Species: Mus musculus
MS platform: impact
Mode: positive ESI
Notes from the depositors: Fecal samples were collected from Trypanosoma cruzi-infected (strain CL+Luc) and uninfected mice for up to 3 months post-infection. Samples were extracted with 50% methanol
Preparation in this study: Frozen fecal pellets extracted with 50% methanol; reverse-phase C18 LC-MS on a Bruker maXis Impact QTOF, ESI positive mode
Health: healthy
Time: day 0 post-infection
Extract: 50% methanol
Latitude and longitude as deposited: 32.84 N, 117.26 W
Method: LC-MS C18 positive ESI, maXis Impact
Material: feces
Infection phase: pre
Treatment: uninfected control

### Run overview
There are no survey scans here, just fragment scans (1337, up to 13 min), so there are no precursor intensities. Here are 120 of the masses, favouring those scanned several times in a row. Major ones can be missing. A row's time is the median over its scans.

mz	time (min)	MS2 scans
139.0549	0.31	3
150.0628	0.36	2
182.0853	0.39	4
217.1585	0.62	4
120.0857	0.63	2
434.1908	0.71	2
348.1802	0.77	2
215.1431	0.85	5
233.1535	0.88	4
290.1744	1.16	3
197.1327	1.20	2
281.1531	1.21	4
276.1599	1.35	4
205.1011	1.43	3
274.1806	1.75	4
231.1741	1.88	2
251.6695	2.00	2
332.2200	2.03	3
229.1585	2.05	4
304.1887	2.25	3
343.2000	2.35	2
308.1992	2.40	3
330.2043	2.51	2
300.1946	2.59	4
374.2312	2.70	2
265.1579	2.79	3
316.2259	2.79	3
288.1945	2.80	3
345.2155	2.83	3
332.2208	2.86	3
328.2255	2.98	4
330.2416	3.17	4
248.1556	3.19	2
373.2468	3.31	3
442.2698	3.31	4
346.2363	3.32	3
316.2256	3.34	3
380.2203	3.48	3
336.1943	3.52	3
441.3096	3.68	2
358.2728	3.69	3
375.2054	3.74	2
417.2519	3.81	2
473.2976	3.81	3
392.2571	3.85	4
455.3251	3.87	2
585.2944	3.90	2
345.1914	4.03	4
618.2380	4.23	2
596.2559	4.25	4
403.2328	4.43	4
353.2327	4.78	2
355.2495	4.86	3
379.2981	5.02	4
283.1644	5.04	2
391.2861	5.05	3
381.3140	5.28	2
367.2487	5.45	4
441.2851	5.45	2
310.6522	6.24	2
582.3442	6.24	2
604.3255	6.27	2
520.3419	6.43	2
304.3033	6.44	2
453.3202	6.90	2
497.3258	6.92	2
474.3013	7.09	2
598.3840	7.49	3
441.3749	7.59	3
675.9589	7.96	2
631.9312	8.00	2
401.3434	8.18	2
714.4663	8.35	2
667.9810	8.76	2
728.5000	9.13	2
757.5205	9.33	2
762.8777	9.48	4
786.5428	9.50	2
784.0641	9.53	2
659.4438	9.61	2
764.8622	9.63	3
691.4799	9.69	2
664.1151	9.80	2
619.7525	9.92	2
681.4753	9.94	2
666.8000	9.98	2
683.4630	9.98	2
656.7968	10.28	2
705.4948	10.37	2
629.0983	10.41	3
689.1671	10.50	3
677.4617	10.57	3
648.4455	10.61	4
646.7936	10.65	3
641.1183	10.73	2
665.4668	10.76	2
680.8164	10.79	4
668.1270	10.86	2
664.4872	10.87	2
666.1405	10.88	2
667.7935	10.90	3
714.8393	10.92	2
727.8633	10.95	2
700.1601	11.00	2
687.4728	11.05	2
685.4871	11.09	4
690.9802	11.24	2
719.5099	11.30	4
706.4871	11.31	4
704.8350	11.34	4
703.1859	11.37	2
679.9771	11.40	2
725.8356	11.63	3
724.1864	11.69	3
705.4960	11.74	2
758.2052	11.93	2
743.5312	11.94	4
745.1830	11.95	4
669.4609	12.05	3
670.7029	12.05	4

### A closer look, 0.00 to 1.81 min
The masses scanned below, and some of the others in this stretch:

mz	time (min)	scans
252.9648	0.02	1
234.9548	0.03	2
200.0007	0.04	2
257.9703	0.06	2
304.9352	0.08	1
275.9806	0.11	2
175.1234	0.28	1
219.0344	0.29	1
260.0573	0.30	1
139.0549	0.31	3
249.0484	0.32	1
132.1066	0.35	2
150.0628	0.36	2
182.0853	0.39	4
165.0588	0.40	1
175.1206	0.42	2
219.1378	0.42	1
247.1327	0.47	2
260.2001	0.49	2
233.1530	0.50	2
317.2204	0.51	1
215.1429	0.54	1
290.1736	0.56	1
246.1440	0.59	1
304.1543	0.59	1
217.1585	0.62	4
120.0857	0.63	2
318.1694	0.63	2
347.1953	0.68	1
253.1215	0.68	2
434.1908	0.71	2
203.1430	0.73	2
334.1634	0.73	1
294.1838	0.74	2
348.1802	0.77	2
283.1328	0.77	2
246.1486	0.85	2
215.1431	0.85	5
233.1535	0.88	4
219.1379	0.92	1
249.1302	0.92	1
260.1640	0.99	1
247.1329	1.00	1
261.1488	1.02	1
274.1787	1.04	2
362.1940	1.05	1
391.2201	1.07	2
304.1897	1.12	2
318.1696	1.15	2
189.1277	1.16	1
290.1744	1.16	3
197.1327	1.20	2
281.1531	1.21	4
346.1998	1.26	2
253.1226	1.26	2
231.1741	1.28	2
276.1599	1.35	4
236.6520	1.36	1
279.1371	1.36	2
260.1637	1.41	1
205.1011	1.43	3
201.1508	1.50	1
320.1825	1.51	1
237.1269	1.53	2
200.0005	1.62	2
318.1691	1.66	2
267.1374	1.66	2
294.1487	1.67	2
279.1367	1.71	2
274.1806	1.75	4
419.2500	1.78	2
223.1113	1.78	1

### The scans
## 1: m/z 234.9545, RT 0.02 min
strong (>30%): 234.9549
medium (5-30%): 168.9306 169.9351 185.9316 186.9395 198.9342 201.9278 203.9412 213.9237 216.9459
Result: Reads as inorganic or metal-containing ion.

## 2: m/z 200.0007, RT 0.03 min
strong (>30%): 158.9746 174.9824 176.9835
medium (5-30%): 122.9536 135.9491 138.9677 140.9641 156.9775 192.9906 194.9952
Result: Reads as inorganic or metal-containing ion.

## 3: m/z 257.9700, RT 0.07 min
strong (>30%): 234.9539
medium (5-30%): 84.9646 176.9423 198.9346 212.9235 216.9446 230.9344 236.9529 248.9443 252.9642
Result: Reads as inorganic or metal-containing ion.

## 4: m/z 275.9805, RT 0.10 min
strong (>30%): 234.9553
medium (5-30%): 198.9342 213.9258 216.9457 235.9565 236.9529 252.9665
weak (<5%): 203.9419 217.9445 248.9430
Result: Reads as inorganic or metal-containing ion.

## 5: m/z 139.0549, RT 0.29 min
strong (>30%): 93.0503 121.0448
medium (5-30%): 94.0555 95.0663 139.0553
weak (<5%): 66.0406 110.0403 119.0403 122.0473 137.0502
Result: Mass differences fit H2O to 121.0448, CH2O2 to 93.0503.

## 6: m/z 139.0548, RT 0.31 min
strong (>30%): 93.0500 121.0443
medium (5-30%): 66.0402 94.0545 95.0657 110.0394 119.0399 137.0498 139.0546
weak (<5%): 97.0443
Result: Formula candidates: C3H11N2O2S+ 0.51. Top candidate: [M+H]+ of C3H10N2O2S. If C3H11N2O2S+: assigned ions: 121.0443 C3H9N2OS+, 93.0500 C2H9N2S+. Mass differences fit H2O to 121.0443, CO2 to 95.0657, CH2O2 to 93.0500.

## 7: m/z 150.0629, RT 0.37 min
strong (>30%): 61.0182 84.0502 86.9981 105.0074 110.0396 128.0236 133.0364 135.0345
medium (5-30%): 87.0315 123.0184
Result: Mass differences fit NH3 to 133.0364.

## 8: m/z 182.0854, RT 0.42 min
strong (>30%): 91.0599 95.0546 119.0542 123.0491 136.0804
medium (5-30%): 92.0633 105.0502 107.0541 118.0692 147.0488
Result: Mass differences fit CH2O2 to 136.0804, C2H5NO2 to 107.0541.

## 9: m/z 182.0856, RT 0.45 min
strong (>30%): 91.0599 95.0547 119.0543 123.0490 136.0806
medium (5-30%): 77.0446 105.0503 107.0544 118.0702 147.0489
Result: Mass differences fit CH2O2 to 136.0806, C2H5NO2 to 107.0544.

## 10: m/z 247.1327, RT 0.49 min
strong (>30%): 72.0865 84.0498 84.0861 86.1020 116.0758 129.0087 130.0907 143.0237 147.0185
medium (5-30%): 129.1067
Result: No annotation.

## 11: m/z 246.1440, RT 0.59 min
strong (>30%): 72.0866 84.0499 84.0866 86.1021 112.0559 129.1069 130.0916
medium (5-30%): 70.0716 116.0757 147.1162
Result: Unknown.

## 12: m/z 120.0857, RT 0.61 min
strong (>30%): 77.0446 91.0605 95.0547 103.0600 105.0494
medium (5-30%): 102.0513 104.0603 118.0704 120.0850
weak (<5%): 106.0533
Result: Best ion formula, uncertain: C5H14NS+. The call may need more than this one scan. Much of the strong signal is not assigned to this ion.

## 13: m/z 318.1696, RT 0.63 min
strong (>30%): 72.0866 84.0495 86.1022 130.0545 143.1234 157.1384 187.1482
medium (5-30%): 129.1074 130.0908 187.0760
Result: Unassigned.

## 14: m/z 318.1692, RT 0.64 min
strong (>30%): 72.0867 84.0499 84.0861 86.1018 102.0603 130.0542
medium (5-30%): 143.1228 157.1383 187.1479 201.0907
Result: Best ion formula, uncertain: C13H24N3O6+. Much of the strong signal is not assigned to this ion.

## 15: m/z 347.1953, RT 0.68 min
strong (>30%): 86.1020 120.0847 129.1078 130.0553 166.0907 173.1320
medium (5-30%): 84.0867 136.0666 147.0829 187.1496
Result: Unassigned.

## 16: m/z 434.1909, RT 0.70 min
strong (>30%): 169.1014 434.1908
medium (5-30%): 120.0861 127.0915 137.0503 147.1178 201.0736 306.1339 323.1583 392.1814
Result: Ion C17H32N5O4S2+, likely [M+H]+ of C17H31N5O4S2; structure open. This scan alone may not settle the call.
Peak formulas, by exact mass: 120.0861 C5H14NS+; 147.1178 C11H15+; 169.1014 C13H13+; 201.0736 C13H13S+; 306.1339 C12H24N3O2S2+; 392.1814 C15H30N5O3S2+ loss of C2H2O; 434.1908 precursor

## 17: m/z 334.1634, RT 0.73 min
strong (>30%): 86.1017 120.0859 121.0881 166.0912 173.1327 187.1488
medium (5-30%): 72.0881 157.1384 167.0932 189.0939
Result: No annotation.

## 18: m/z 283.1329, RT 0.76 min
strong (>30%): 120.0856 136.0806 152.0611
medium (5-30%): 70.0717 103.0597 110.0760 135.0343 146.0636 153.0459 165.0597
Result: Best ion formula, uncertain: C13H19N2O5+.

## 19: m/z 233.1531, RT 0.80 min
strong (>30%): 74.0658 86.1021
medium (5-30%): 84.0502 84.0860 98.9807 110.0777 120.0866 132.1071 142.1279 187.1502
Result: Best ion formula, uncertain: C10H21N2O4+. This scan alone may not settle the call. Much of the strong signal is not assigned to this ion.

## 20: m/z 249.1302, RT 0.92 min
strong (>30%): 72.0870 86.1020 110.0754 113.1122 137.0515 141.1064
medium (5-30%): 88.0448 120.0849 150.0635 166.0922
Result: No annotation.

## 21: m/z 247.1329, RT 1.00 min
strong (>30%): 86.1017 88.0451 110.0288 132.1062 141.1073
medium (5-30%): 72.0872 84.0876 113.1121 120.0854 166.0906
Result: Unknown.

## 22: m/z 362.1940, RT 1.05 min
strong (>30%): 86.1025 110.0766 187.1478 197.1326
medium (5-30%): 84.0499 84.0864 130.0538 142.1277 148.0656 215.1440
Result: Composition C15H28N3O7+; not identified further. This scan alone may not settle the call.

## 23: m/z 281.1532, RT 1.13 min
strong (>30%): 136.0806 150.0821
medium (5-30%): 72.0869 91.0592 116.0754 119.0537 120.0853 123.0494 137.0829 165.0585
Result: Ion C14H21N2O4+, likely [M+H]+ of C14H20N2O4; structure open. Much of the strong signal is not assigned to this ion.

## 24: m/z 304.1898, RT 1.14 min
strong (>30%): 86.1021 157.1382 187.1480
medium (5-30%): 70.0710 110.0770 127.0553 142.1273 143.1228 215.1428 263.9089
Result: Ion C13H26N3O5+, likely [M+H]+ of C13H25N3O5; structure open. Much of the strong signal is not assigned to this ion.

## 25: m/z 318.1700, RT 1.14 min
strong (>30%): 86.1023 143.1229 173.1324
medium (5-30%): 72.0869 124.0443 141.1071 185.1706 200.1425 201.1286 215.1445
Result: Best ion formula, uncertain: C13H24N3O6+. This scan alone may not settle the call. Much of the strong signal is not assigned to this ion.

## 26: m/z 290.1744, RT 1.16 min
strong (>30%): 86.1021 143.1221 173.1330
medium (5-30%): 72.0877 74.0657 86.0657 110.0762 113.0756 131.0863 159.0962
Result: Unassigned.

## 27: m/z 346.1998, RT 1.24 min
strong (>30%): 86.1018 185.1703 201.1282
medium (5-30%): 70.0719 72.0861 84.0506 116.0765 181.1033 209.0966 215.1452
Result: Composition C15H28N3O6+; not identified further. This scan alone may not settle the call. Much of the strong signal is not assigned to this ion.

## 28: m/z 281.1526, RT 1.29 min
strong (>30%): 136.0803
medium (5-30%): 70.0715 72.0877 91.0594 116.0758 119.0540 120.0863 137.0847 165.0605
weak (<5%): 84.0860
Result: Ion C14H21N2O4+, likely [M+H]+ of C14H20N2O4; structure open. Much of the strong signal is not assigned to this ion.

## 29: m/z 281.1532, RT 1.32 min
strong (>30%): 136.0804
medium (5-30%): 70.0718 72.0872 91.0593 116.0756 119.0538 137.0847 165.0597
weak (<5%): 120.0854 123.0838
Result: Ion C14H21N2O4+, likely [M+H]+ of C14H20N2O4; structure open. Much of the strong signal is not assigned to this ion.

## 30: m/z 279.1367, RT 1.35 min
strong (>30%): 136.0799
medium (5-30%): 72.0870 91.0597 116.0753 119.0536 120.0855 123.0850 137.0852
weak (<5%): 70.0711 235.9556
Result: Best ion formula, uncertain: C14H19N2O4+. This scan alone may not settle the call. Much of the strong signal is not assigned to this ion.

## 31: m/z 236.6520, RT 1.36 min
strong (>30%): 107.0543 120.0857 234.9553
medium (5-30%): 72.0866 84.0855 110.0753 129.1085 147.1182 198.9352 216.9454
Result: No confident match or formula.

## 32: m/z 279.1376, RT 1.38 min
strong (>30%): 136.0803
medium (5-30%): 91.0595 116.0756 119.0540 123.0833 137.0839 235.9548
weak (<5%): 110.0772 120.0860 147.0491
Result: Best ion formula, uncertain: C14H19N2O4+. This scan alone may not settle the call. Much of the strong signal is not assigned to this ion.

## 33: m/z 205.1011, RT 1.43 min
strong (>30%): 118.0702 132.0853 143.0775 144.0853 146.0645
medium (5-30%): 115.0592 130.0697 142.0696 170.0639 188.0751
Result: Ion C11H13N2O2+, likely [M+H]+ of C11H12N2O2; structure open. Much of the strong signal is not assigned to this ion.

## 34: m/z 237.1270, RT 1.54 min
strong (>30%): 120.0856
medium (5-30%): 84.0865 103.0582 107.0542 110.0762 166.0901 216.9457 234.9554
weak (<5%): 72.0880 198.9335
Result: Formula candidates: C9H21N2O3S+ 0.10.

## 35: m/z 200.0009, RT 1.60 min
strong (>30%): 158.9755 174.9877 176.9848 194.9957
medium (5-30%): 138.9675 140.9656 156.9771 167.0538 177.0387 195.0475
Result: Reads as inorganic or metal-containing ion.

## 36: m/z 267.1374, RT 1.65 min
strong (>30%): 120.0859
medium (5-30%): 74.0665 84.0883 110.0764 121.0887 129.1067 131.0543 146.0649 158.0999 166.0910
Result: Best ion formula, uncertain: C13H19N2O4+. This scan alone may not settle the call. Much of the strong signal is not assigned to this ion.

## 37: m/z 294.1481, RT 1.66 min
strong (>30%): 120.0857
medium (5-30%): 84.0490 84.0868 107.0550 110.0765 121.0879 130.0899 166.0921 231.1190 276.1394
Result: Mass differences fit H2O to 276.1394.

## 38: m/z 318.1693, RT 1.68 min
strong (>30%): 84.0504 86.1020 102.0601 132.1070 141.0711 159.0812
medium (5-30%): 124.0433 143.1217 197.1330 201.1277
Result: Best ion formula, uncertain: C13H24N3O6+. This scan alone may not settle the call. Much of the strong signal is not assigned to this ion.

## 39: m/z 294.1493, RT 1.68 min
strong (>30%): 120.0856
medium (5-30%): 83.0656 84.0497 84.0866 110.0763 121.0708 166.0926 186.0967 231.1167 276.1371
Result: Formula candidates: C11H24N3O4S+ 0.32.

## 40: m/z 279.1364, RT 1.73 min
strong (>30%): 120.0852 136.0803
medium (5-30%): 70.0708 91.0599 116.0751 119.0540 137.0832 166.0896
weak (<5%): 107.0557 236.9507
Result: Best ion formula, uncertain: C14H19N2O4+. This scan alone may not settle the call. Much of the strong signal is not assigned to this ion.

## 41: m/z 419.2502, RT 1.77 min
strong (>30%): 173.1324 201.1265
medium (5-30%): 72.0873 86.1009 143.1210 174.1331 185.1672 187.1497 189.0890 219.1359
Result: Ion C18H35N4O7+, likely [M+H]+ of C18H34N4O7; structure open.
Peak formulas, by exact mass: 173.1324 C13H17+; 185.1672 C10H21N2O+; 187.1497 C14H19+; 189.0890 C7H13N2O4+; 219.1359 C9H19N2O4+

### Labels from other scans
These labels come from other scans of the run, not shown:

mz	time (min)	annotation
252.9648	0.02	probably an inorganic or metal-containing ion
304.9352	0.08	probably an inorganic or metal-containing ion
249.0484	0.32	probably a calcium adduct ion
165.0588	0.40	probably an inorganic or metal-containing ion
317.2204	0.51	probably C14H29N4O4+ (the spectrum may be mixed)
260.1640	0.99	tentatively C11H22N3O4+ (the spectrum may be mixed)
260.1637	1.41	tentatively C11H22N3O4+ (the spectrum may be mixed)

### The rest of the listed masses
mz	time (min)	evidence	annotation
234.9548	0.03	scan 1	probably an inorganic or metal-containing ion
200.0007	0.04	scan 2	probably an inorganic or metal-containing ion
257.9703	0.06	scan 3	probably an inorganic or metal-containing ion
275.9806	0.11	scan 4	probably an inorganic or metal-containing ion
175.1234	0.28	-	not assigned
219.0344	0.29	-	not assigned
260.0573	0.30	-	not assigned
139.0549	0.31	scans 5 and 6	not assigned
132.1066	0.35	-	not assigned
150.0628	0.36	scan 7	not assigned
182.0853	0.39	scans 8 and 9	not assigned
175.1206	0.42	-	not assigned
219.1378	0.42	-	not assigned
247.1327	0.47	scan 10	not assigned
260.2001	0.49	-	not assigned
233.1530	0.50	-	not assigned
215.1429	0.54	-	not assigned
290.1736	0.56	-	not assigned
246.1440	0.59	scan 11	not assigned
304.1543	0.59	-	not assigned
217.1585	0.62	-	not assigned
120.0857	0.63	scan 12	tentatively C5H14NS+ (the spectrum may be mixed)
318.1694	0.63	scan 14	tentatively C13H24N3O6+ (the spectrum may be mixed)
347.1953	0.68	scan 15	not assigned
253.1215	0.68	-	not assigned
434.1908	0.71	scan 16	probably C17H31N5O4S2 [M+H]+
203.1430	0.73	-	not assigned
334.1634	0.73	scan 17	not assigned
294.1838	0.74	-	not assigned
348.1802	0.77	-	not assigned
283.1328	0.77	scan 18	tentatively C13H19N2O5+
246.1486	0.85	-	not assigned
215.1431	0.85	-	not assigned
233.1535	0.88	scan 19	tentatively C10H21N2O4+ (the spectrum may be mixed)
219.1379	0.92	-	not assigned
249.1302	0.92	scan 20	not assigned
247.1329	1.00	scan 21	not assigned
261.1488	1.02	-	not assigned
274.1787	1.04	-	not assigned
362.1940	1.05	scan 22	probably C15H28N3O7+
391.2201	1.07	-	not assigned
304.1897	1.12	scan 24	probably C13H25N3O5 [M+H]+ (the spectrum may be mixed)
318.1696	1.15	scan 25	tentatively C13H24N3O6+ (the spectrum may be mixed)
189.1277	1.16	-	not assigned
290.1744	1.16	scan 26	not assigned
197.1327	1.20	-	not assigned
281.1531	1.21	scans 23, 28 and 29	probably C14H20N2O4 [M+H]+ (the spectrum may be mixed)
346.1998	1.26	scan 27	probably C15H28N3O6+ (the spectrum may be mixed)
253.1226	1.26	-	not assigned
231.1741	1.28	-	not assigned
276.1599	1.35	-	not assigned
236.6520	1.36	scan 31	not assigned
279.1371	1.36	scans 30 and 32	tentatively C14H19N2O4+ (the spectrum may be mixed)
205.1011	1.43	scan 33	probably C11H12N2O2 [M+H]+ (the spectrum may be mixed)
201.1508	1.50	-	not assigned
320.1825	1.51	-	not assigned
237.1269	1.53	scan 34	not assigned
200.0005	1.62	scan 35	probably an inorganic or metal-containing ion
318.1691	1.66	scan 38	tentatively C13H24N3O6+ (the spectrum may be mixed)
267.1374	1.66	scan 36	tentatively C13H19N2O4+ (the spectrum may be mixed)
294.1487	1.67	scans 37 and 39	not assigned
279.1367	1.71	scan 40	tentatively C14H19N2O4+ (the spectrum may be mixed)
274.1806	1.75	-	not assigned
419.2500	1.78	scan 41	probably C18H34N4O7 [M+H]+
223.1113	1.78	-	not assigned